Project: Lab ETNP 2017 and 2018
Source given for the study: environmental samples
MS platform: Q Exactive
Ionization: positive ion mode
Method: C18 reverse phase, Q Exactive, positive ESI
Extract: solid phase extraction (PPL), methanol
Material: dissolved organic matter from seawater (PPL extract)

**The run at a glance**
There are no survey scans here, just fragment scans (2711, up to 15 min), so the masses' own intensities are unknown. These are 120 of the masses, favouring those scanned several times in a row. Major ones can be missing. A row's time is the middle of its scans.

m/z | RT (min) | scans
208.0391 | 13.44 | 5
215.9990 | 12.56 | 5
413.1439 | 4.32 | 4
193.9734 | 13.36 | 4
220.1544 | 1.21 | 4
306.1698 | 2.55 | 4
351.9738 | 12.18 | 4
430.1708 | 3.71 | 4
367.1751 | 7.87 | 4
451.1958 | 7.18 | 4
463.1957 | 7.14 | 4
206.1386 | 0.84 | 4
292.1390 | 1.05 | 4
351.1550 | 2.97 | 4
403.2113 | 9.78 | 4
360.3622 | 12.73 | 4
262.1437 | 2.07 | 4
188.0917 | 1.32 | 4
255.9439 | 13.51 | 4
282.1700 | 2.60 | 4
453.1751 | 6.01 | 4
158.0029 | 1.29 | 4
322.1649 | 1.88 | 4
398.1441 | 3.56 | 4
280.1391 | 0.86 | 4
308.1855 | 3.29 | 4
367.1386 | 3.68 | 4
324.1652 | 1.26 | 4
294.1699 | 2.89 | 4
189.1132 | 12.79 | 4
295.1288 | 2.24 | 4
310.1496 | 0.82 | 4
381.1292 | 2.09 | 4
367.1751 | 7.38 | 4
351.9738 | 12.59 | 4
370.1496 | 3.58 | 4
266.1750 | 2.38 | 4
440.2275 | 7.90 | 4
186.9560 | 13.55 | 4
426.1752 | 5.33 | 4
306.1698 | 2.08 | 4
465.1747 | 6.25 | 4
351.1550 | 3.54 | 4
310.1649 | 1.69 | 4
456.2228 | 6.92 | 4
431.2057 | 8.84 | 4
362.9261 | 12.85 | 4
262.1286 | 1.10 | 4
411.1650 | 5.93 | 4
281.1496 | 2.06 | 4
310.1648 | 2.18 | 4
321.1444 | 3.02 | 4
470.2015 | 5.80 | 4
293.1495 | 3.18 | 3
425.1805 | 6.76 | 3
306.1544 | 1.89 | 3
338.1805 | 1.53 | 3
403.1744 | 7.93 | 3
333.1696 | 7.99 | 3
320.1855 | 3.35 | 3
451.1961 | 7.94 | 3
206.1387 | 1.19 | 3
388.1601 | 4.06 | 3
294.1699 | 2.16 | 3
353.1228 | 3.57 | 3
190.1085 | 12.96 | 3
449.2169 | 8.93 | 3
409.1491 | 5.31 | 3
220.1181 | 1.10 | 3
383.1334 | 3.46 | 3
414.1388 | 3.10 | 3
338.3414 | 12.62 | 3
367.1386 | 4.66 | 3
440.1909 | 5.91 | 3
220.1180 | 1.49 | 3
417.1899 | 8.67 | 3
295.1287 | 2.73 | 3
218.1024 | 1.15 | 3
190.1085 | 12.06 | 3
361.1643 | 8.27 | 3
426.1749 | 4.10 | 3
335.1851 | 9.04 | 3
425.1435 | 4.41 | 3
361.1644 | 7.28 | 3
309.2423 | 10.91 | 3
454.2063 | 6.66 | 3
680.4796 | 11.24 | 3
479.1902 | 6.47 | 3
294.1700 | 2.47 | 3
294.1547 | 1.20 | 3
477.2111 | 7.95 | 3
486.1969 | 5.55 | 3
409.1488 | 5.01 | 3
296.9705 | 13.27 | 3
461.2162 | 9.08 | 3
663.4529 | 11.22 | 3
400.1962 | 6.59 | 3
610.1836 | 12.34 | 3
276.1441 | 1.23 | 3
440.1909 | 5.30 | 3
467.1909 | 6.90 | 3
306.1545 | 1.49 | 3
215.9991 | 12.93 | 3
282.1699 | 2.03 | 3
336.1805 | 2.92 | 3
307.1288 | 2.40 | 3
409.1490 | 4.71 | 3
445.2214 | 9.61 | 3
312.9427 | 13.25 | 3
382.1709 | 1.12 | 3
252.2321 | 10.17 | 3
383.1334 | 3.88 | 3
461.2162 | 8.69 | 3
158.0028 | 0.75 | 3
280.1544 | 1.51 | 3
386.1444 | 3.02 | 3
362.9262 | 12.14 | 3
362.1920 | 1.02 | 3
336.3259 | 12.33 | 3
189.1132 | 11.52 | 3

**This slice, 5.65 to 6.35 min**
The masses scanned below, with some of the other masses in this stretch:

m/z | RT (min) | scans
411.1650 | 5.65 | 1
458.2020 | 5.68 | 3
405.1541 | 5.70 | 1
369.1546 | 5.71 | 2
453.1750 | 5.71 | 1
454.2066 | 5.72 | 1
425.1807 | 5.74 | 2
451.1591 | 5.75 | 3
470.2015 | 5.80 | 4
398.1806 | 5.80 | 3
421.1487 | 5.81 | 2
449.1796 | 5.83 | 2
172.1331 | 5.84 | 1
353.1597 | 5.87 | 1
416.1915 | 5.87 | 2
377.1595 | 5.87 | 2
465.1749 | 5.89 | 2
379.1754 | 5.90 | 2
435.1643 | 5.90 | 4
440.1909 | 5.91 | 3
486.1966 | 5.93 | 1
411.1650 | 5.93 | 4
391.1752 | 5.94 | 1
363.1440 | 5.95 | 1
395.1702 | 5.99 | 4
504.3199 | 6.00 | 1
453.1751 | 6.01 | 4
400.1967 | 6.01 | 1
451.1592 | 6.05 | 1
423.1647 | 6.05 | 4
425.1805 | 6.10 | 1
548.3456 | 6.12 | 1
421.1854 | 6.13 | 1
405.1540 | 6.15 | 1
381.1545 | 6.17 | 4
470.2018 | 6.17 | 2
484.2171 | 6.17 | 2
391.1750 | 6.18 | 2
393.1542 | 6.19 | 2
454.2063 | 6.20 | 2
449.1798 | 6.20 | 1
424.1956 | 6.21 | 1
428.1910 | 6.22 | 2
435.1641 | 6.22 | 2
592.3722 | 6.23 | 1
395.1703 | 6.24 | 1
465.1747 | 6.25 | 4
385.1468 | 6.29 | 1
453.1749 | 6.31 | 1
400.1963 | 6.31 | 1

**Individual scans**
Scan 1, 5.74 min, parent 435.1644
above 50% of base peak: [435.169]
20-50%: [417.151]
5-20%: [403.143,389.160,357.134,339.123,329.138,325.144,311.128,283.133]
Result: Reads as metal adduct ion.

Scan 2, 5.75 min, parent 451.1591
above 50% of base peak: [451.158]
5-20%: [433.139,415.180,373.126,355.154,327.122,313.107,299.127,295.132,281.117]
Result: The ion is C22H27O10+. Possibly formed in the source.
Annotated peaks: 281.117 C18H17O3+; 295.132 C19H19O3+; 299.127 C18H19O4+; 313.107 C18H17O5+; 327.122 C19H19O5+; 355.154 C21H23O5+; 451.158 C22H27O10+ (precursor)

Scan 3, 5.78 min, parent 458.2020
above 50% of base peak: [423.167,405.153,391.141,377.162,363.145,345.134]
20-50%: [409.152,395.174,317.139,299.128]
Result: Ion C21H32NO10+, likely [M+NH4]+ of C21H28O10; structure open.
Annotated peaks: 299.128 C18H19O4+; 317.139 C18H21O5+; 345.134 C19H21O6+; 363.145 C19H23O7+; 405.153 C21H25O8+

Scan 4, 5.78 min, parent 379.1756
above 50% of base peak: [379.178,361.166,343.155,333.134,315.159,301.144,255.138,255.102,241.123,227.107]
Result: Ion C20H27O7+, likely [M+H]+ of C20H26O7; structure open.
Annotated peaks: 227.107 C15H15O2+; 241.123 C16H17O2+; 255.138 C17H19O2+; 301.144 C18H21O4+; 315.159 C19H23O4+; 333.134 C18H21O6+; 343.155 C20H23O5+; 379.178 C20H27O7+ (precursor)

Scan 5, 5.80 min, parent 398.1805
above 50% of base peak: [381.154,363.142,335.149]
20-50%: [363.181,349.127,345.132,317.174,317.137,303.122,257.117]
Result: Ion C19H28NO8+, likely [M+NH4]+ of C19H24O8; structure open.
Annotated peaks: 257.117 C16H17O3+; 317.137 C18H21O5+; 335.149 C18H23O6+; 349.127 C18H21O7+; 381.154 C19H25O8+

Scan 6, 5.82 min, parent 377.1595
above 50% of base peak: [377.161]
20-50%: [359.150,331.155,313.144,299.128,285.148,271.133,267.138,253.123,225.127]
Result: Ion C20H25O7+, likely [M+H]+ of C20H24O7; structure open.
Annotated peaks: 225.127 C16H17O+; 253.123 C17H17O2+; 267.138 C18H19O2+; 271.133 C17H19O3+; 285.148 C18H21O3+; 299.128 C18H19O4+; 313.144 C19H21O4+; 331.155 C19H23O5+; 377.161 C20H25O7+ (precursor)
Chance of each structure for C20H24O7 [M+H]+: Ailanthone, C=C1C(O)C2(O)OCC34C(CC5C(C)=CC(=O)C(O)C5(C)C23)OC(=O)CC14, p=7%; CC1C(=O)OC2CC34C5CC(C(C)(C)C)C36CC(=O)OC6OC4(C(=O)O5)C21, p=5%; Shinjudilactone, CC1=CC(=O)C(O)C2(C)C1CC1OC(=O)CC3C(C)C4(O)C(=O)OCC13C42, p=5%; other, p=83%

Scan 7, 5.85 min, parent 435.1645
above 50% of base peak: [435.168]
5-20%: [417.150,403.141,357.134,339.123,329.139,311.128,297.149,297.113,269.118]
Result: Reads as metal adduct ion.

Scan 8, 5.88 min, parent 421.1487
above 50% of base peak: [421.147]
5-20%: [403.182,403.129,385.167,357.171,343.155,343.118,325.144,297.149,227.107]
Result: The ion is C21H25O9+. This scan alone may not settle the call.
Annotated peaks: 227.107 C15H15O2+; 297.149 C19H21O3+; 325.144 C20H21O4+; 343.118 C19H19O6+; 421.147 C21H25O9+ (precursor)

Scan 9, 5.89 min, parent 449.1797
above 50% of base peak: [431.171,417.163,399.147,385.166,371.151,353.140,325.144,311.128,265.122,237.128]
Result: Reads as metal adduct ion.

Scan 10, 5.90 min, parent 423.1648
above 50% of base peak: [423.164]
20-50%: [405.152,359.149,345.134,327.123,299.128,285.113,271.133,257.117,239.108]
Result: Ion C21H27O9+, likely [M+H]+ of C21H26O9; structure open.
Annotated peaks: 257.117 C16H17O3+; 271.133 C17H19O3+; 285.113 C17H17O4+; 299.128 C18H19O4+; 327.123 C19H19O5+; 345.134 C19H21O6+; 359.149 C20H23O6+; 423.164 C21H27O9+ (precursor)

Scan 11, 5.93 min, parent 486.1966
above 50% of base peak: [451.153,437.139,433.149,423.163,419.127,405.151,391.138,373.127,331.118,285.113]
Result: The ion is C22H32NO11+.

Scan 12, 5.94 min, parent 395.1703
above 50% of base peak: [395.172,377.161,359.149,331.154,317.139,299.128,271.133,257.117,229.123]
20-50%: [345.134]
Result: Ion C20H27O8+, likely [M+H]+ of C20H26O8; structure open.
Annotated peaks: 229.123 C15H17O2+; 257.117 C16H17O3+; 271.133 C17H19O3+; 299.128 C18H19O4+; 317.139 C18H21O5+; 331.154 C19H23O5+; 345.134 C19H21O6+; 359.149 C20H23O6+; 395.172 C20H27O8+ (precursor)

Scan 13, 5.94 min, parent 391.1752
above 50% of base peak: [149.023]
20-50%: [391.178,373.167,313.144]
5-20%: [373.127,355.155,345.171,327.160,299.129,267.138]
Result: Ion C21H27O7+, likely [M+H]+ of C21H26O7; structure open.
Annotated peaks: 149.023 C8H5O3+; 267.138 C18H19O2+; 299.129 C18H19O4+; 313.144 C19H21O4+; 327.160 C20H23O4+; 345.171 C20H25O5+; 355.155 C21H23O5+; 391.178 C21H27O7+ (precursor)
Chance of each structure for C21H26O7 [M+H]+: Salvinorin B, COC(=O)C1CC(O)C(=O)C2C1(C)CCC1C(=O)OC(c3ccoc3)CC12C, p=24%; C=C1CC23CC1(O)CCC2C12C=COC(O1)C(C)(C(=O)OC)C2C3C(=O)OC, p=10%; CCOC(=O)C1CC(O)CC2C1C1CC3(OC(c4ccoc4)CC23C)C(=O)O1, p=6%; other, p=60%

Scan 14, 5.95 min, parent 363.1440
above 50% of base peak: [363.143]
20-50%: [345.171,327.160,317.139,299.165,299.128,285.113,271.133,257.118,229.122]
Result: Ion C19H23O7+, likely [M+H]+ of C19H22O7; structure open.
Annotated peaks: 229.122 C15H17O2+; 257.118 C16H17O3+; 271.133 C17H19O3+; 285.113 C17H17O4+; 299.128 C18H19O4+; 317.139 C18H21O5+; 363.143 C19H23O7+ (precursor)

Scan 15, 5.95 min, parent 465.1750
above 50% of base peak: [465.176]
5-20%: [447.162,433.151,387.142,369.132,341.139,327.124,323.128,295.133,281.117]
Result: Reads as metal adduct ion.

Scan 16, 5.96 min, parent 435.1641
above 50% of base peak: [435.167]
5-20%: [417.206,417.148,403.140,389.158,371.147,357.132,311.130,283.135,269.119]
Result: Reads as metal adduct ion.

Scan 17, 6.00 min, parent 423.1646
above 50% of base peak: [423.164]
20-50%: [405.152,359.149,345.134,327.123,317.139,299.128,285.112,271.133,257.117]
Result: The ion is C21H27O9+.
Annotated peaks: 257.117 C16H17O3+; 271.133 C17H19O3+; 285.112 C17H17O4+; 299.128 C18H19O4+; 317.139 C18H21O5+; 327.123 C19H19O5+; 345.134 C19H21O6+; 359.149 C20H23O6+; 423.164 C21H27O9+ (precursor)

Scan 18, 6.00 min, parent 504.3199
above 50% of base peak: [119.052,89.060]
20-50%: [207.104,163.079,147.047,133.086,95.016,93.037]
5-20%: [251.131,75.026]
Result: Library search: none. Formula: undetermined. Low-mass fragments fit 133.086 C6H13O3+, 89.060 C4H9O2+. Possible markers: 133.086 (polyethylene glycol unit), 89.060 (polyethylene glycol unit).

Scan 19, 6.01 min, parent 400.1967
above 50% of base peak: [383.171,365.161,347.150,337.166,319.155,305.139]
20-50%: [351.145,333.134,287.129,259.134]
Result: Ion C19H30NO8+, likely [M+NH4]+ of C19H26O8; structure open.
Annotated peaks: 259.134 C16H19O3+; 287.129 C17H19O4+; 305.139 C17H21O5+; 319.155 C18H23O5+; 347.150 C19H23O6+

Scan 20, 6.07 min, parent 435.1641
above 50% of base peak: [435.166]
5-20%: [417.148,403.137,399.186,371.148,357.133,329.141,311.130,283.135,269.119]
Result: The ion is C22H27O9+. This scan alone may not settle the call.

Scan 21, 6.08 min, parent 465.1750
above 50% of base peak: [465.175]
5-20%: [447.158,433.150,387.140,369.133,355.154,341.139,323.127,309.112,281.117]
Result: Reads as metal adduct ion.

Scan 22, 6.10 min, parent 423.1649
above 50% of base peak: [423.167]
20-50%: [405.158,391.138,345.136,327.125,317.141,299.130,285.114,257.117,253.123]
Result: The ion is C21H27O9+. This scan alone may not settle the call.

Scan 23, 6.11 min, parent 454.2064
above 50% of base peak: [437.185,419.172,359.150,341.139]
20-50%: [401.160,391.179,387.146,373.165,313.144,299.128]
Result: Ion C22H32NO9+, likely [M+NH4]+ of C22H28O9; structure open.

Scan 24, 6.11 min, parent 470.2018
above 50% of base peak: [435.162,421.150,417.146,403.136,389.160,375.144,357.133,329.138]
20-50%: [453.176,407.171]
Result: Ion C22H32NO10+, likely [M+NH4]+ of C22H28O10; structure open.
Annotated peaks: 329.138 C19H21O5+; 357.133 C20H21O6+; 375.144 C20H23O7+; 389.160 C21H25O7+; 407.171 C21H27O8+; 421.150 C21H25O9+; 453.176 C22H29O10+

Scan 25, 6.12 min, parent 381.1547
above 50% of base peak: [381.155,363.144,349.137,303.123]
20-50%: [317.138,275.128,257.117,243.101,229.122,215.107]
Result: Ion C19H25O8+, likely [M+H]+ of C19H24O8; structure open.
Annotated peaks: 215.107 C14H15O2+; 229.122 C15H17O2+; 243.101 C15H15O3+; 257.117 C16H17O3+; 275.128 C16H19O4+; 303.123 C17H19O5+; 317.138 C18H21O5+; 363.144 C19H23O7+; 381.155 C19H25O8+ (precursor)

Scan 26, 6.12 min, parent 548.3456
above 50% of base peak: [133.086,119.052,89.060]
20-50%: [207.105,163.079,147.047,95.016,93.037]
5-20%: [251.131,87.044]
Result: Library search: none. Formula: undetermined. Low-mass fragments fit 133.086 C6H13O3+, 89.060 C4H9O2+, 87.044 C4H7O2+. Possible markers: 133.086 (polyethylene glycol unit), 89.060 (polyethylene glycol unit).

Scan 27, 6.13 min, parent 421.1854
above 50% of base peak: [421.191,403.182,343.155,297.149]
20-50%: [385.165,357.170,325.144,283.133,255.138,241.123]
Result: Ion C22H29O8+, likely [M+H]+ of C22H28O8; structure open.
Annotated peaks: 241.123 C16H17O2+; 255.138 C17H19O2+; 283.133 C18H19O3+; 297.149 C19H21O3+; 325.144 C20H21O4+; 343.155 C20H23O5+; 357.170 C21H25O5+; 385.165 C22H25O6+; 421.191 C22H29O8+ (precursor)

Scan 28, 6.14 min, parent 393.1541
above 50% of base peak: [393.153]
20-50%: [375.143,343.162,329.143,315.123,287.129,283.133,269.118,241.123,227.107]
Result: Ion C20H25O8+, likely [M+H]+ of C20H24O8; structure open.
Annotated peaks: 227.107 C15H15O2+; 241.123 C16H17O2+; 269.118 C17H17O3+; 283.133 C18H19O3+; 287.129 C17H19O4+; 315.123 C18H19O5+; 375.143 C20H23O7+; 393.153 C20H25O8+ (precursor)

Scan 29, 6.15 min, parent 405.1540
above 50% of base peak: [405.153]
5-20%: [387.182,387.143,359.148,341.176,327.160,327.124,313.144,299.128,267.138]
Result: Ion formula probably C21H25O8+. This scan alone may not settle the call.
Annotated peaks: 267.138 C18H19O2+; 299.128 C18H19O4+; 313.144 C19H21O4+; 327.124 C19H19O5+; 327.160 C20H23O4+; 359.148 C20H23O6+; 387.143 C21H23O7+; 405.153 C21H25O8+ (precursor)

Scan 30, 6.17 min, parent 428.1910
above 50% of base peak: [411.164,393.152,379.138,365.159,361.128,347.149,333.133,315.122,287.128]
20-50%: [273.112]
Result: Ion C20H30NO9+, likely [M+NH4]+ of C20H26O9; structure open.
Annotated peaks: 287.128 C17H19O4+; 315.122 C18H19O5+; 333.133 C18H21O6+; 347.149 C19H23O6+; 361.128 C19H21O7+; 365.159 C19H25O7+; 379.138 C19H23O8+; 411.164 C20H27O9+

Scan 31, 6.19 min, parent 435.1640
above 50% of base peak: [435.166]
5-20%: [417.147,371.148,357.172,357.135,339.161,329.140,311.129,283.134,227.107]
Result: Reads as metal adduct ion.

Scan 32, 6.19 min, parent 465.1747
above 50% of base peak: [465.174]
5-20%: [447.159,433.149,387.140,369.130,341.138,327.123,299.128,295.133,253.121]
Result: Ion formula probably C23H29O10+.
Annotated peaks: 253.121 C17H17O2+; 295.133 C19H19O3+; 299.128 C18H19O4+; 327.123 C19H19O5+; 341.138 C20H21O5+; 433.149 C22H25O9+; 465.174 C23H29O10+ (precursor)

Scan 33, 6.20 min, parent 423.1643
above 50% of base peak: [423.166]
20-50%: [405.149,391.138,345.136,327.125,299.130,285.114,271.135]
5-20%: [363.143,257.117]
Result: Ion C21H27O9+, likely [M+H]+ of C21H26O9; structure open. This scan alone may not settle the call.
Annotated peaks: 257.117 C16H17O3+; 363.143 C19H23O7+; 391.138 C20H23O8+; 423.166 C21H27O9+ (precursor)

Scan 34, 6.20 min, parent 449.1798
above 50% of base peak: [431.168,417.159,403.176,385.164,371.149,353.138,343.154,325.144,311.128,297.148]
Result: Ion C23H29O9+, likely [M+H]+ of C23H28O9; structure open.
Annotated peaks: 297.148 C19H21O3+; 311.128 C19H19O4+; 325.144 C20H21O4+; 343.154 C20H23O5+; 353.138 C21H21O5+; 371.149 C21H23O6+; 385.164 C22H25O6+; 403.176 C22H27O7+

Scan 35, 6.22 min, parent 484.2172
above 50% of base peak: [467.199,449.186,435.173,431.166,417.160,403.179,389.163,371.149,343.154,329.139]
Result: The ion is C23H34NO10+.

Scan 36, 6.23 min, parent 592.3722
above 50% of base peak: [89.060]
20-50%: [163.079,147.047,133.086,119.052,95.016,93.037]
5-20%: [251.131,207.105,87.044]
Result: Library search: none. Formula: undetermined. Low-mass fragments fit 133.086 C6H13O3+, 89.060 C4H9O2+, 87.044 C4H7O2+. Possible markers: 133.086 (polyethylene glycol unit), 89.060 (polyethylene glycol unit).

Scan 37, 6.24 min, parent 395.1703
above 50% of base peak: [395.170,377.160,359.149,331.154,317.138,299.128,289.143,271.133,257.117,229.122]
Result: The ion is C20H27O8+.
Annotated peaks: 229.122 C15H17O2+; 257.117 C16H17O3+; 271.133 C17H19O3+; 289.143 C17H21O4+; 299.128 C18H19O4+; 317.138 C18H21O5+; 331.154 C19H23O5+; 359.149 C20H23O6+; 377.160 C20H25O7+; 395.170 C20H27O8+ (precursor)

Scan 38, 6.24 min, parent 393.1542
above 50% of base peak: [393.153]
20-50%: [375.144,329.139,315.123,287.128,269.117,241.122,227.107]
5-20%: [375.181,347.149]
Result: The ion is C20H25O8+.
Annotated peaks: 227.107 C15H15O2+; 241.122 C16H17O2+; 269.117 C17H17O3+; 287.128 C17H19O4+; 315.123 C18H19O5+; 329.139 C19H21O5+; 347.149 C19H23O6+; 375.144 C20H23O7+; 393.153 C20H25O8+ (precursor)

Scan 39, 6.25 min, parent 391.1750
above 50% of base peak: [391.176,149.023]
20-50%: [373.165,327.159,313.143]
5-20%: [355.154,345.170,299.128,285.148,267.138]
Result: The ion is C21H27O7+.
Annotated peaks: 149.023 C8H5O3+; 267.138 C18H19O2+; 285.148 C18H21O3+; 299.128 C18H19O4+; 313.143 C19H21O4+; 327.159 C20H23O4+; 345.170 C20H25O5+; 355.154 C21H23O5+; 373.165 C21H25O6+; 391.176 C21H27O7+ (precursor)

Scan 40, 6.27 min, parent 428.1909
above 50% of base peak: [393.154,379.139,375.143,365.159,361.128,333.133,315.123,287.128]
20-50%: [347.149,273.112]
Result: Ion C20H30NO9+, likely [M+NH4]+ of C20H26O9; structure open.
Annotated peaks: 287.128 C17H19O4+; 315.123 C18H19O5+; 333.133 C18H21O6+; 347.149 C19H23O6+; 361.128 C19H21O7+; 365.159 C19H25O7+; 375.143 C20H23O7+; 379.139 C19H23O8+; 393.154 C20H25O8+

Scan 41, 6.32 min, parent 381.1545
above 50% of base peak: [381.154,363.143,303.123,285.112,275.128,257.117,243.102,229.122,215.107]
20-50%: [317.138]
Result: The ion is C19H25O8+.
Annotated peaks: 215.107 C14H15O2+; 229.122 C15H17O2+; 243.102 C15H15O3+; 257.117 C16H17O3+; 275.128 C16H19O4+; 285.112 C17H17O4+; 303.123 C17H19O5+; 317.138 C18H21O5+; 363.143 C19H23O7+; 381.154 C19H25O8+ (precursor)

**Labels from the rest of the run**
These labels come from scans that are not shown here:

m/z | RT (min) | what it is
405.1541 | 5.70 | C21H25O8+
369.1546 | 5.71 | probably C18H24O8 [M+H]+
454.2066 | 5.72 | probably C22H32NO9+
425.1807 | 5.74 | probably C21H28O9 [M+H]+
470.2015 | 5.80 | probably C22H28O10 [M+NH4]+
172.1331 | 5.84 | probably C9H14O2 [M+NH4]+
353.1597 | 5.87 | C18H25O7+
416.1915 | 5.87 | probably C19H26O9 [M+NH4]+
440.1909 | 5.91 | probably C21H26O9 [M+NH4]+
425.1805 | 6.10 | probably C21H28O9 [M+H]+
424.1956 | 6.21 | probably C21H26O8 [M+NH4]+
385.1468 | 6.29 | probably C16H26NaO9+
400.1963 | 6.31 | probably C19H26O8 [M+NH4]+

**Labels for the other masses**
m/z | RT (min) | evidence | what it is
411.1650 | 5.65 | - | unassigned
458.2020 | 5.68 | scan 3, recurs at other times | probably C21H28O10 [M+NH4]+ (perhaps background, or a peak's tail)
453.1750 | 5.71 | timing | probably [M+H]+ of the molecule that gives 470.2015 (C22H28O10)
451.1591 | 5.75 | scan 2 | probably C22H27O10+
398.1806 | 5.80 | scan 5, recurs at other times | probably C19H24O8 [M+NH4]+ (perhaps background, or a peak's tail)
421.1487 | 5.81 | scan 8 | probably C21H25O9+
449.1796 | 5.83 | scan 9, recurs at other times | probably a metal adduct ion (perhaps background, or a peak's tail)
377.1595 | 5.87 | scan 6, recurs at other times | probably C20H24O7 [M+H]+ (perhaps background, or a peak's tail)
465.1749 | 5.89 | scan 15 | probably a metal adduct ion
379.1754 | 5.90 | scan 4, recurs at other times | probably C20H26O7 [M+H]+ (perhaps background, or a peak's tail)
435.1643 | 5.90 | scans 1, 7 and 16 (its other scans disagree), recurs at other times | probably a metal adduct ion (perhaps background, or a peak's tail)
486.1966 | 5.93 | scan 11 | probably C22H32NO11+
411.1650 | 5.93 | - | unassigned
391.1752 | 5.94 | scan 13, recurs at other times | probably C21H26O7 [M+H]+ (perhaps background, or a peak's tail)
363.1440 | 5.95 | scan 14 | probably C19H22O7 [M+H]+
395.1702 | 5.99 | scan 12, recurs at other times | probably C20H26O8 [M+H]+ (perhaps background, or a peak's tail)
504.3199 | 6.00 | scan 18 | unassigned
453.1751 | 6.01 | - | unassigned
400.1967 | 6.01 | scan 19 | probably C19H26O8 [M+NH4]+
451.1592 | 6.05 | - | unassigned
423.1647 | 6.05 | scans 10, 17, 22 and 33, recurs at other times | probably C21H26O9 [M+H]+ (perhaps background, or a peak's tail)
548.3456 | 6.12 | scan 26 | unassigned
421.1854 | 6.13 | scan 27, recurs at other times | probably C22H28O8 [M+H]+ (perhaps background, or a peak's tail)
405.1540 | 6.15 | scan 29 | tentatively C21H25O8+
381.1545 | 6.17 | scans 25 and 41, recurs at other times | probably C19H24O8 [M+H]+ (perhaps background, or a peak's tail)
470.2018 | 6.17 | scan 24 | probably C22H28O10 [M+NH4]+
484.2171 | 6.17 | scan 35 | probably C23H34NO10+
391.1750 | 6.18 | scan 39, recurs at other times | C21H27O7+ (perhaps background, or a peak's tail)
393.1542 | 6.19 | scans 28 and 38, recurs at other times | probably C20H24O8 [M+H]+ (perhaps background, or a peak's tail)
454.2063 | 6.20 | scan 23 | probably C22H28O9 [M+NH4]+
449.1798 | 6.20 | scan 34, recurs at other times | probably C23H28O9 [M+H]+ (perhaps background, or a peak's tail)
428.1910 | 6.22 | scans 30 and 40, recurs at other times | probably C20H26O9 [M+NH4]+ (perhaps background, or a peak's tail)
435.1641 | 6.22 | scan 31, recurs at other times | probably a metal adduct ion (perhaps background, or a peak's tail)
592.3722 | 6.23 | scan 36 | unassigned
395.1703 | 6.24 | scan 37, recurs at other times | C20H27O8+ (perhaps background, or a peak's tail)
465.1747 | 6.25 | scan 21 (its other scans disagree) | probably a metal adduct ion
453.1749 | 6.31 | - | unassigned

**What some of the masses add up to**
- At 5.80 min, 2 masses probably come from one molecule, C22H28O10: 470.2015 [M+NH4]+ and 453.1750 [M+H]+.